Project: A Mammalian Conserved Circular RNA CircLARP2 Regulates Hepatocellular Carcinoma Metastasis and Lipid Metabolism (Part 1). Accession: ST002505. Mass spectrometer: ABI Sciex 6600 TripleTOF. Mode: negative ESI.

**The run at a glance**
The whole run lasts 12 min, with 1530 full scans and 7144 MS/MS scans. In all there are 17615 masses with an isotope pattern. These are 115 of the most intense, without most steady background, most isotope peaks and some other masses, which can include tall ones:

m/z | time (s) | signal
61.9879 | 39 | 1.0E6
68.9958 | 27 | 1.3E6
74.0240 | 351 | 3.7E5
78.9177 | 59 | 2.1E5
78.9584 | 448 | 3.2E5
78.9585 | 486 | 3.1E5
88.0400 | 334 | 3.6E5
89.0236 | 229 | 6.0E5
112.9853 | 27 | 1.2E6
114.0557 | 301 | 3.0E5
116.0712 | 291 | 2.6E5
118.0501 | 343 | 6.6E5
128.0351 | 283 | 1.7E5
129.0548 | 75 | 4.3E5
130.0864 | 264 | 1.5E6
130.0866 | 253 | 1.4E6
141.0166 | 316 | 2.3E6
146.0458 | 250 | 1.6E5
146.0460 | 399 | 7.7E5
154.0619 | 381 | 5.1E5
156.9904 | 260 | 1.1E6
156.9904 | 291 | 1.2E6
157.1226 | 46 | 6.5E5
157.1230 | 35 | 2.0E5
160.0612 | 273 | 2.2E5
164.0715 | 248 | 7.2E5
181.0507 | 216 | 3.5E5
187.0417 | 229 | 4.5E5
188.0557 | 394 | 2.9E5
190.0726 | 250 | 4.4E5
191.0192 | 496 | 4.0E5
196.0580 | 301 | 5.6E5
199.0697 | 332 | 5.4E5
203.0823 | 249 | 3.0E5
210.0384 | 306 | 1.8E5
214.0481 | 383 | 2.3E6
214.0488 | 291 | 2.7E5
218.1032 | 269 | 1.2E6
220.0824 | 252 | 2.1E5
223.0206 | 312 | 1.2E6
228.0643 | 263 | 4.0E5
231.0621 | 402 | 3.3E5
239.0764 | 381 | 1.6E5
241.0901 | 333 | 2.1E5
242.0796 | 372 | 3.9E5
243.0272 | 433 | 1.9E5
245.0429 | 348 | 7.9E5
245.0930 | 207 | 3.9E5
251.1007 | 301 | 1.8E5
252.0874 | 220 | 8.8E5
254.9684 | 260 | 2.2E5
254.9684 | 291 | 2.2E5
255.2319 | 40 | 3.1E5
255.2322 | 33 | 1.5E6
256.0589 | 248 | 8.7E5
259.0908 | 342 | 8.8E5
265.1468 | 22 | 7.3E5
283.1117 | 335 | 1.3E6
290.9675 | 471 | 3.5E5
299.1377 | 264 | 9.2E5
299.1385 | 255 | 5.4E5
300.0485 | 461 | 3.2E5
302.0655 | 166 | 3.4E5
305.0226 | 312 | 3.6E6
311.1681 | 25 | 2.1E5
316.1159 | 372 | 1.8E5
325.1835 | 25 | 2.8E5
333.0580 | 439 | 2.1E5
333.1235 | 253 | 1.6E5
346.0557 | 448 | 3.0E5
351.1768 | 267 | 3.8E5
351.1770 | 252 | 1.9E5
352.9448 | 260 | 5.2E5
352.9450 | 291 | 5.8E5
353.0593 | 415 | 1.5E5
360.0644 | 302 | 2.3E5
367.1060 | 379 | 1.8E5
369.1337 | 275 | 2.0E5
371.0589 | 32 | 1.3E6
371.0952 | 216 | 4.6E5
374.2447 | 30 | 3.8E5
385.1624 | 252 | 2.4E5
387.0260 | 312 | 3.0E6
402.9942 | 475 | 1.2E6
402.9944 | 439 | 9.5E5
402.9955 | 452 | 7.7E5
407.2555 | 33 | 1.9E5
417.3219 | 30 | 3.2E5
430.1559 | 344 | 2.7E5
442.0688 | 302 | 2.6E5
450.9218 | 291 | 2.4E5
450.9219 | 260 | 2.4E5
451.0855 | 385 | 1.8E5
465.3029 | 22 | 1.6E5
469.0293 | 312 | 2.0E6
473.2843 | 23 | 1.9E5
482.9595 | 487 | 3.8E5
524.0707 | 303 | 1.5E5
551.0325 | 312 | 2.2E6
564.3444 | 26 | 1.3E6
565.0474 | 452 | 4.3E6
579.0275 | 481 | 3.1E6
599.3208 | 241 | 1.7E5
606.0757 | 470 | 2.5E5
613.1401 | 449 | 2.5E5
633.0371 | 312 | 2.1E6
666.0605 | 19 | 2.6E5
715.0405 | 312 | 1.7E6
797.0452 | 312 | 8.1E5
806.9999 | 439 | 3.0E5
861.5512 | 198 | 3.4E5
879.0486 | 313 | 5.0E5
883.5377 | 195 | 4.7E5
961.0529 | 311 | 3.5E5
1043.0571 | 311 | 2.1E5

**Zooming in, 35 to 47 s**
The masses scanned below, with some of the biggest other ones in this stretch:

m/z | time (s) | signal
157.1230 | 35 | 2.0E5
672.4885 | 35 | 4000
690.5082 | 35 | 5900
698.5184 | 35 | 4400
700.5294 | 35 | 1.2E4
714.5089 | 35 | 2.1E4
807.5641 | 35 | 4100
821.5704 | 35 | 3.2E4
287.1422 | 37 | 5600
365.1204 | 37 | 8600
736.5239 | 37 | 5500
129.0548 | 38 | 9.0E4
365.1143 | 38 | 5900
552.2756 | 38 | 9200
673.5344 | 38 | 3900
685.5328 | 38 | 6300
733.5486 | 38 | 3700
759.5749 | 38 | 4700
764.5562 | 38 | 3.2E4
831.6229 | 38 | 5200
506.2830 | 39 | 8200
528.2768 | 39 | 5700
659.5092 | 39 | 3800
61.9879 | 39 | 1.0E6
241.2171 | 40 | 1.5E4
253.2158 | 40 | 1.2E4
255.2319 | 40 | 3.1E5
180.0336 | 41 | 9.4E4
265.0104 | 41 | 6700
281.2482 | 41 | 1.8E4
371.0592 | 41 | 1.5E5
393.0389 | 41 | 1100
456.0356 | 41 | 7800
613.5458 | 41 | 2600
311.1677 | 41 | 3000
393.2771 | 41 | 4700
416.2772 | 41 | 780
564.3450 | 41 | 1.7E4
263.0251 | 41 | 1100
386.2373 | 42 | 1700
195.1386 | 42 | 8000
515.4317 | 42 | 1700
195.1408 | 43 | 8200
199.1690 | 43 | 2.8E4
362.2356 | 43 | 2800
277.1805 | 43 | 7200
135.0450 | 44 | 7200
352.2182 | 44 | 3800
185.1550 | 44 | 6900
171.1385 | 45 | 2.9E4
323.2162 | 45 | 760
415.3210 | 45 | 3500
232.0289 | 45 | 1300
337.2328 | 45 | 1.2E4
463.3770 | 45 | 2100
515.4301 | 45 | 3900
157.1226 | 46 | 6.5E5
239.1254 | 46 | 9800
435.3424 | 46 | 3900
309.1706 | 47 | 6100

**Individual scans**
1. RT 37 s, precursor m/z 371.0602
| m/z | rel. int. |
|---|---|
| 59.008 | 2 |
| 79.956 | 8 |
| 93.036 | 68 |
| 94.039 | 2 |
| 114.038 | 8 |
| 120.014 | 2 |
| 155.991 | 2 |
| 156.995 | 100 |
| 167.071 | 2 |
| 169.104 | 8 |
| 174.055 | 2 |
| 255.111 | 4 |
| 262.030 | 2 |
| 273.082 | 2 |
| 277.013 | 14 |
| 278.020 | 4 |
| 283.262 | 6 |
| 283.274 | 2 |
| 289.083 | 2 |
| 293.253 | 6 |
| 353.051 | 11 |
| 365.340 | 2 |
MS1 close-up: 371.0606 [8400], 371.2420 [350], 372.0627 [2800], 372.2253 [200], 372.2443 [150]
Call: Precursor loses H2O to 353.051. Candidate ion formulas, none certain: C15H14F2N2O5P-, score 0.55. Top candidate: [M-H]- of C15H15F2N2O5P. Under C15H14F2N2O5P-: fragments: 353.051 C15H12F2N2O4P-, 114.038 C2H6F2NO2-, 93.036 C3H6FO2-. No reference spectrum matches.

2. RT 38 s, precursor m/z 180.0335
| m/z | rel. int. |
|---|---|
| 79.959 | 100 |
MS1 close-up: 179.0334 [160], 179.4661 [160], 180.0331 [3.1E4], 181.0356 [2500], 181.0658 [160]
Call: Ion formula C5H10NO4S-; adduct and structure open. A better scan would help confirm this.

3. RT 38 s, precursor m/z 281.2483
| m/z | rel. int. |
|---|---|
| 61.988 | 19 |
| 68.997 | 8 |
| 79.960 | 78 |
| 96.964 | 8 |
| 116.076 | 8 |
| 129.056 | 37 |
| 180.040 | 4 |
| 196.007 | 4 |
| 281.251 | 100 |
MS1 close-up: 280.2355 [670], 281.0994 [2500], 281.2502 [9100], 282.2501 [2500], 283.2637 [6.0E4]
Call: Tentative composition C18H33O2-. Possibly formed in the source. Some main peaks are unassigned, so the spectrum may be mixed.

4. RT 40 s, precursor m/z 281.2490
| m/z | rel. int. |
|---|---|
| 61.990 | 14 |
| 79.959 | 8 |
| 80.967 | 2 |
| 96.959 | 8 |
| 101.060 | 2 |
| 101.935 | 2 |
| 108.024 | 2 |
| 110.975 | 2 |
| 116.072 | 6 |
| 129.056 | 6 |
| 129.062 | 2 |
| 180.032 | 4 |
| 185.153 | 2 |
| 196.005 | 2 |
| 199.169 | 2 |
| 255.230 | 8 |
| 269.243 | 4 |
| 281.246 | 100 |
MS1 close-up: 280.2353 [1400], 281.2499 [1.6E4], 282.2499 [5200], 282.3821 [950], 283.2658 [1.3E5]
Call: Tentative composition C18H33O2-. A better scan would help confirm this.

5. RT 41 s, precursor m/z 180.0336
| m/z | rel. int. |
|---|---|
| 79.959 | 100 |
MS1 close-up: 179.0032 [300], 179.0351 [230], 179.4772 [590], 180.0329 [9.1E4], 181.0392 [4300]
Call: Ion formula C5H10NO4S-; adduct and structure open. A better scan would help confirm this.

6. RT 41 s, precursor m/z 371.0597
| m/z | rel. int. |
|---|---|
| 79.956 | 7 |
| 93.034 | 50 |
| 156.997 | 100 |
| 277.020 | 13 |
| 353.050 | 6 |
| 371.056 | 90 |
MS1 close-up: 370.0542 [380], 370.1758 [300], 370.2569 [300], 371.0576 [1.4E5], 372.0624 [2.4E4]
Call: [M-H]- of C19H16O6S; best candidate, uncertain: 2-[hydroxy-bis(4-hydroxyphenyl)methyl]benzenesulfonic acid, O=S(=O)(O)c1ccccc1C(O)(c1ccc(O)cc1)c1ccc(O)cc1.
Peak assignments: 371.056: C19H15O6S- precursor | 353.050: C19H13O5S- (loss of H2O) | 156.997: C6H5O3S- | 93.034: C6H5O-
Chance of each structure for C19H16O6S [M-H]-: 0.59 2-[hydroxy-bis(4-hydroxyphenyl)methyl]benzenesulfonic acid, O=S(=O)(O)c1ccccc1C(O)(c1ccc(O)cc1)c1ccc(O)cc1 | 0.41 not listed

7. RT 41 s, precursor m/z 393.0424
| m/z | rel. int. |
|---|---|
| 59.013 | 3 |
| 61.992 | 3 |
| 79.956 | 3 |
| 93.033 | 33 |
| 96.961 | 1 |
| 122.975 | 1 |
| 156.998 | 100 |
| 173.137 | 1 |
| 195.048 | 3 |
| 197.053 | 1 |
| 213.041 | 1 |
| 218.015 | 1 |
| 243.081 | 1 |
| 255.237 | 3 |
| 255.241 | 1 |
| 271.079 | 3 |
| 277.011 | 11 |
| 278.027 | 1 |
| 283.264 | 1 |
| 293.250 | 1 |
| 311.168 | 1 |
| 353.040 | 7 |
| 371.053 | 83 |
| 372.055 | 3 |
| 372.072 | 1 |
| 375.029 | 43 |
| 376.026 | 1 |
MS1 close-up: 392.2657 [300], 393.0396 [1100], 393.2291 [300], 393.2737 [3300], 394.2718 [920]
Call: Appears at about the same time as scan 6, and the two masses fit one molecule, C19H16O6S, as [M-H]- there and [M+Na-2H]- here. The ion is then C19H14NaO6S-.

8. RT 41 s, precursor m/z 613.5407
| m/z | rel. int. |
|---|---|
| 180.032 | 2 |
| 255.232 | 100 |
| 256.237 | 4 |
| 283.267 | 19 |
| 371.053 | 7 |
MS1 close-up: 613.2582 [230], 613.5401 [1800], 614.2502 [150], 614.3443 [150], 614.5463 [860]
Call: Tentative composition C37H73O6-.
Peak assignments: 255.232: C16H31O2-

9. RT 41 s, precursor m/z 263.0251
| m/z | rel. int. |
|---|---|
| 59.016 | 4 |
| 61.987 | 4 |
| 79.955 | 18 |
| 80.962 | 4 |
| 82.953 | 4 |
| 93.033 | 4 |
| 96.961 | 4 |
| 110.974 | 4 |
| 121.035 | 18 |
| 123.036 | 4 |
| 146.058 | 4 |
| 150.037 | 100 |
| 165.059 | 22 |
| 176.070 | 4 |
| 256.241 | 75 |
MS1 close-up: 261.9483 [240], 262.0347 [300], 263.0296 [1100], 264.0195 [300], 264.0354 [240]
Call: Tentative composition C9H11O7S-. A better scan would help confirm this. Some main peaks are unassigned, so the spectrum may be mixed.

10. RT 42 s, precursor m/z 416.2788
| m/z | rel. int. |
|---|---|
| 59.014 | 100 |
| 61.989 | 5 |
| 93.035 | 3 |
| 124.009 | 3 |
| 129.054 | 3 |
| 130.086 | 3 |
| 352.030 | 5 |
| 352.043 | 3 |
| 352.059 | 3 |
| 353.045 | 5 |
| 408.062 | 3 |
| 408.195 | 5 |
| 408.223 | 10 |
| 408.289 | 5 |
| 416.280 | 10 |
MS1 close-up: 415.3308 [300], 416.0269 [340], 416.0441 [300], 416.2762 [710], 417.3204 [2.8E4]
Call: Small ions: 59.014 C2H3O2-. Candidate ion formulas, none certain: C18H43NO7P-, score 0.41. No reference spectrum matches. The spectrum may be mixed.

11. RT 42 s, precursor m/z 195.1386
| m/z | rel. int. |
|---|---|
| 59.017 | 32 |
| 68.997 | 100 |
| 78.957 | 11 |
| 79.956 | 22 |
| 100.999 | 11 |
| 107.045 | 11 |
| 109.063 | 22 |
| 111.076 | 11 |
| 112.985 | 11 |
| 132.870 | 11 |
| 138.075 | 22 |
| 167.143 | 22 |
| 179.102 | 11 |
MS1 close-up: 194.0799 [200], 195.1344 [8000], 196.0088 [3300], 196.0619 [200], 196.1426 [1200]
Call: Ion C12H19O2-, likely [M-H]- of C12H20O2; structure open. Some main peaks are unassigned, so the spectrum may be mixed.

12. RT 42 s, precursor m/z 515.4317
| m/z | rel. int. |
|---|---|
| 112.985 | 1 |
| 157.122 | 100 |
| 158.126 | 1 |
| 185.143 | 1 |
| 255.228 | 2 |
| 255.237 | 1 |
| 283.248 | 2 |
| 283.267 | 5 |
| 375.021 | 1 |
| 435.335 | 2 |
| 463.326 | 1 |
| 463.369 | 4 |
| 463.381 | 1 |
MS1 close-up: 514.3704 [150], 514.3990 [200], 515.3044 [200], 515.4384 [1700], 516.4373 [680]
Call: Tentative composition C30H59O6-. A better scan would help confirm this. Some main peaks are unassigned, so the spectrum may be mixed.

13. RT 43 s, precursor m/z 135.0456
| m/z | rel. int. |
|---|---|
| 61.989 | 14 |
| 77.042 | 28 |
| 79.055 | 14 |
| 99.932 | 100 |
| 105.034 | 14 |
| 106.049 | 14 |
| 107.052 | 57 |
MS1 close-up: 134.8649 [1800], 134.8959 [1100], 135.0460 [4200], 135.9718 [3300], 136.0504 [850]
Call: Ion formula C8H7O2-; adduct and structure open.

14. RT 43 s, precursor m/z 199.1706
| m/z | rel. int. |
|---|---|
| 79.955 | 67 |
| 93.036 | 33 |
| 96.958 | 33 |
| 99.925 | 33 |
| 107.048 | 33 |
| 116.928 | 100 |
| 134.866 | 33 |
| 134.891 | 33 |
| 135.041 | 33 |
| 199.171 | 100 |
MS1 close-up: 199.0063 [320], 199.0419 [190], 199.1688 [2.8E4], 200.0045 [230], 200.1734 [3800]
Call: Appears at about the same time as scan 4, whose fragments include this mass, so it may be a piece broken off in the ion source. Going by this scan only: Tentative composition C12H23O2-. Some main peaks are unassigned, so the spectrum may be mixed.

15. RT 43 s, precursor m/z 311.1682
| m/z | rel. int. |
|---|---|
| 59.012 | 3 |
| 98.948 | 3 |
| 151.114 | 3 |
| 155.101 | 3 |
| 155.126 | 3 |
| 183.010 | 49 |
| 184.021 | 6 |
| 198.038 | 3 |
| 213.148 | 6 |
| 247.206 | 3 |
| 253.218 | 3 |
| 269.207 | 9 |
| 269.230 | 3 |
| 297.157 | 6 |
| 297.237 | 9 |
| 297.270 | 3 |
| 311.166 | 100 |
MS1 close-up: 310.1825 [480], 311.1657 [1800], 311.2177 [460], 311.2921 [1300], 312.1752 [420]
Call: Tentative composition C17H27O3S-. A better scan would help confirm this. The spectrum may be mixed.

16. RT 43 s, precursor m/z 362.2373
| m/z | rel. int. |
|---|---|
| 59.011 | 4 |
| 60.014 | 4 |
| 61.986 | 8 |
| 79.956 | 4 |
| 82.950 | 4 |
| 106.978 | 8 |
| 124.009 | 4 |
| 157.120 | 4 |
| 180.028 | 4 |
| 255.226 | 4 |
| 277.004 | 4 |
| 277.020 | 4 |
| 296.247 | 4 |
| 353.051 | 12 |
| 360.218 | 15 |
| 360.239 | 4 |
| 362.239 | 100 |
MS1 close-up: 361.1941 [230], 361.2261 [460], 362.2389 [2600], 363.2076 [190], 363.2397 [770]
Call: Tentative composition C18H36NO4S-. A better scan would help confirm this.

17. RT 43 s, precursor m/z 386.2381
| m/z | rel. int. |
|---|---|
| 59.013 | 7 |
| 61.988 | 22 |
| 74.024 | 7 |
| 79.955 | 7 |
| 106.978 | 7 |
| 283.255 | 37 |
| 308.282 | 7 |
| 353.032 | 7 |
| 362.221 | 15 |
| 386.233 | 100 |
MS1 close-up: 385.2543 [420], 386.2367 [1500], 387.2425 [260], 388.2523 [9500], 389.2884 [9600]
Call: Tentative composition C20H36NO4S-.

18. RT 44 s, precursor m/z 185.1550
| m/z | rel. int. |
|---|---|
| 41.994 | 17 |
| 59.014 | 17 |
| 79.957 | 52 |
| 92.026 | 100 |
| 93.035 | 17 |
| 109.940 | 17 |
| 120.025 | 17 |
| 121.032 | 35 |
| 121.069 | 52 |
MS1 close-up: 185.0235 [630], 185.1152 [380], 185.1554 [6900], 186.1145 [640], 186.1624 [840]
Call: Ion C11H21O2-, likely [M-H]- of C11H22O2; structure open.

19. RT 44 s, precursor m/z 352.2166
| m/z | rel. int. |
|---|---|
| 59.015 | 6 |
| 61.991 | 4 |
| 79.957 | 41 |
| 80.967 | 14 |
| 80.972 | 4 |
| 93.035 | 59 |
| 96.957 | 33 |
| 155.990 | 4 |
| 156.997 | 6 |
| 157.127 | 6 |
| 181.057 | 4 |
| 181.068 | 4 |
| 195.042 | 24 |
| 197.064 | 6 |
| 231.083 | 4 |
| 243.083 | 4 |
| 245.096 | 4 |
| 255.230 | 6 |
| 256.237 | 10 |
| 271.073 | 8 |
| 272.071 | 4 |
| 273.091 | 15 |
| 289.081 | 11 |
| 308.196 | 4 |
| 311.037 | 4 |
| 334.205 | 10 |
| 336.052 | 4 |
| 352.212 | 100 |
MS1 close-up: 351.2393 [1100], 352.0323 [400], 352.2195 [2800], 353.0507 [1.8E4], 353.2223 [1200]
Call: Precursor loses H2O to 334.205. Small ions: 59.015 C2H3O2-. No confident formula. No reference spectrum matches.

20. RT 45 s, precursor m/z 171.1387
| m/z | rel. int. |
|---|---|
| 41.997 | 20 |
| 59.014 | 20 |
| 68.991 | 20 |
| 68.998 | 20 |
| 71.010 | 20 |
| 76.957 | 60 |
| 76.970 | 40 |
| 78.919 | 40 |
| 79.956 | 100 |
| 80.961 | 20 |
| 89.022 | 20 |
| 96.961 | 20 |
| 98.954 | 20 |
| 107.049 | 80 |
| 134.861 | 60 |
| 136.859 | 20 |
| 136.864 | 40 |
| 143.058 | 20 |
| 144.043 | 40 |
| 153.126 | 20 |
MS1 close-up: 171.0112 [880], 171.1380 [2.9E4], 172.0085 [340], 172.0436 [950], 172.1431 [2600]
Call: Tentative composition C10H19O2-. Some main peaks are unassigned, so the spectrum may be mixed.

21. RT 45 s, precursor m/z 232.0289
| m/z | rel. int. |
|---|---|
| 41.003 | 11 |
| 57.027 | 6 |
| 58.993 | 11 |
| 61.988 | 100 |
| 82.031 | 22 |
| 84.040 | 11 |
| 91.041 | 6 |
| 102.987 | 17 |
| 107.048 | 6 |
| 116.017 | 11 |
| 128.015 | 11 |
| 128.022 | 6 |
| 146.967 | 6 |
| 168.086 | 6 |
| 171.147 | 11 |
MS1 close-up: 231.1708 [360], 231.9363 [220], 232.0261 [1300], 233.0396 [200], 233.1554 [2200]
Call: Precursor loses C5H7NO3 to 102.987. Small ions: 41.003 C2HO-. No confident formula. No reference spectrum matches.

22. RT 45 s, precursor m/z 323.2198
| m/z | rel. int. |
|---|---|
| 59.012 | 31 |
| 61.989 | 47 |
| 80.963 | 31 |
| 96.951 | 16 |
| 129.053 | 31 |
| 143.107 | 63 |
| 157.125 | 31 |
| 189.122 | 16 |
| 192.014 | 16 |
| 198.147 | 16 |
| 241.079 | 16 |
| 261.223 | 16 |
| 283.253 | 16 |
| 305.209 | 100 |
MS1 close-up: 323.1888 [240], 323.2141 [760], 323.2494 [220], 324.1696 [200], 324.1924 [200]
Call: Tentative composition C17H32NaO4-. Another ion of the same compound would help confirm this.

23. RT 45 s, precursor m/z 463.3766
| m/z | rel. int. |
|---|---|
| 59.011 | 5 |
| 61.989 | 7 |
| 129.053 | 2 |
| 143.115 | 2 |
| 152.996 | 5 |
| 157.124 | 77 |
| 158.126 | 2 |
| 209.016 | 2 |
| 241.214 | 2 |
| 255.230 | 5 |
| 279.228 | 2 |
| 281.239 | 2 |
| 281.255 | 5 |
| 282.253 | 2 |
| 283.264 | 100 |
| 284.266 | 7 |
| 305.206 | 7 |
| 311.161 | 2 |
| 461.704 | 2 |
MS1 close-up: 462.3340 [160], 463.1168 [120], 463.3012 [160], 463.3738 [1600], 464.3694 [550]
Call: Candidate ion formulas, none certain: C24H51N2O6-, score 0.09. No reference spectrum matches.

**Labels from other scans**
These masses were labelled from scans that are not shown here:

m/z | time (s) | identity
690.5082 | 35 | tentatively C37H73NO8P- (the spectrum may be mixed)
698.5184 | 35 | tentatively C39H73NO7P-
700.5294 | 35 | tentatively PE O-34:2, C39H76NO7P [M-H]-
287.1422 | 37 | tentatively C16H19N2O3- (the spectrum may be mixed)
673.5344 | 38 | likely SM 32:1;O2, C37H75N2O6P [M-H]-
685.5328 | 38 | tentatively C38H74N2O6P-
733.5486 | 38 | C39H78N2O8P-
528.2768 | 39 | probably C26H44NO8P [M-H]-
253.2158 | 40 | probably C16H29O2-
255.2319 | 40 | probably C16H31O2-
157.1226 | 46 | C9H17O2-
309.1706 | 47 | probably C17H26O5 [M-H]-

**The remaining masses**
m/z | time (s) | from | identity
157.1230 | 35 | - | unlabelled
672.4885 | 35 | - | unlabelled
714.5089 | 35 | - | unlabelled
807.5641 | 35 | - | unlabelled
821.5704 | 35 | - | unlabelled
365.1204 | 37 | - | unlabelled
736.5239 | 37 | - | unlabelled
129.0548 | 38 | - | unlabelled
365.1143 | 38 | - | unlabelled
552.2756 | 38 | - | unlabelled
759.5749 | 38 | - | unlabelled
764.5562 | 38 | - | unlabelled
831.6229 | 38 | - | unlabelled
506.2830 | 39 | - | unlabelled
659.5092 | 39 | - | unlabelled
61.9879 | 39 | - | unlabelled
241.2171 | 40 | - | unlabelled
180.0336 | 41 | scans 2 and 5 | probably C5H10NO4S-
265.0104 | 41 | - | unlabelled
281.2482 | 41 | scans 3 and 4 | tentatively C18H33O2- (the spectrum may be mixed)
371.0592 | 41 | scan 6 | tentatively 2-[hydroxy-bis(4-hydroxyphenyl)methyl]benzenesulfonic acid, C19H16O6S [M-H]-, usually a lab contaminant
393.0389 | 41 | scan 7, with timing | probably [M+Na-2H]- of the molecule that gives 371.0592 (C19H16O6S), usually a lab contaminant
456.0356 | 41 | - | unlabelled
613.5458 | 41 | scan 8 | tentatively C37H73O6-
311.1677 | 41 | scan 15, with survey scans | probably an isotope peak of 309.1706, and not the ion that its scan alone suggests
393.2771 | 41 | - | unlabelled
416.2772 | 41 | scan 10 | unlabelled
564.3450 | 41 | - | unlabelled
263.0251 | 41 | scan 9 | tentatively C9H11O7S- (the spectrum may be mixed)
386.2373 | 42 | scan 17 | tentatively C20H36NO4S-
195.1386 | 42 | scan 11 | probably C12H20O2 [M-H]- (the spectrum may be mixed)
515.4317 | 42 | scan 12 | tentatively C30H59O6- (the spectrum may be mixed)
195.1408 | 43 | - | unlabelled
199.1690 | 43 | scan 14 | tentatively C12H23O2- (the spectrum may be mixed)
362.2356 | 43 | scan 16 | tentatively C18H36NO4S-
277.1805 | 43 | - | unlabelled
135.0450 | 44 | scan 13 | probably C8H7O2-
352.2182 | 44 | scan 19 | unlabelled
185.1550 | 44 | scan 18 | probably C11H22O2 [M-H]-
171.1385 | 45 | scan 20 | tentatively C10H19O2- (the spectrum may be mixed)
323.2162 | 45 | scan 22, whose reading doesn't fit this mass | unlabelled
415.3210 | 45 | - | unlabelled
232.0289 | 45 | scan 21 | unlabelled
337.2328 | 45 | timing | probably [2M+Na-2H]- of the molecule that gives 157.1226 (C9H18O2)
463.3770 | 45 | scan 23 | unlabelled
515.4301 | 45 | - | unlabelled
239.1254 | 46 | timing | probably [M-H+CH3COONa]- of the molecule that gives 157.1226 (C9H18O2)
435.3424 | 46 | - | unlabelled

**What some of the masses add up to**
- At 41 s, 2 masses probably come from one molecule, tentatively 2-[hydroxy-bis(4-hydroxyphenyl)methyl]benzenesulfonic acid (C19H16O6S), usually a lab contaminant: 371.0592 [M-H]- and 393.0389 [M+Na-2H]-.
- At 46 s, 3 masses probably come from one molecule, C9H18O2: 157.1226 [M-H]-, 239.1254 [M-H+CH3COONa]- and 337.2328 [2M+Na-2H]-.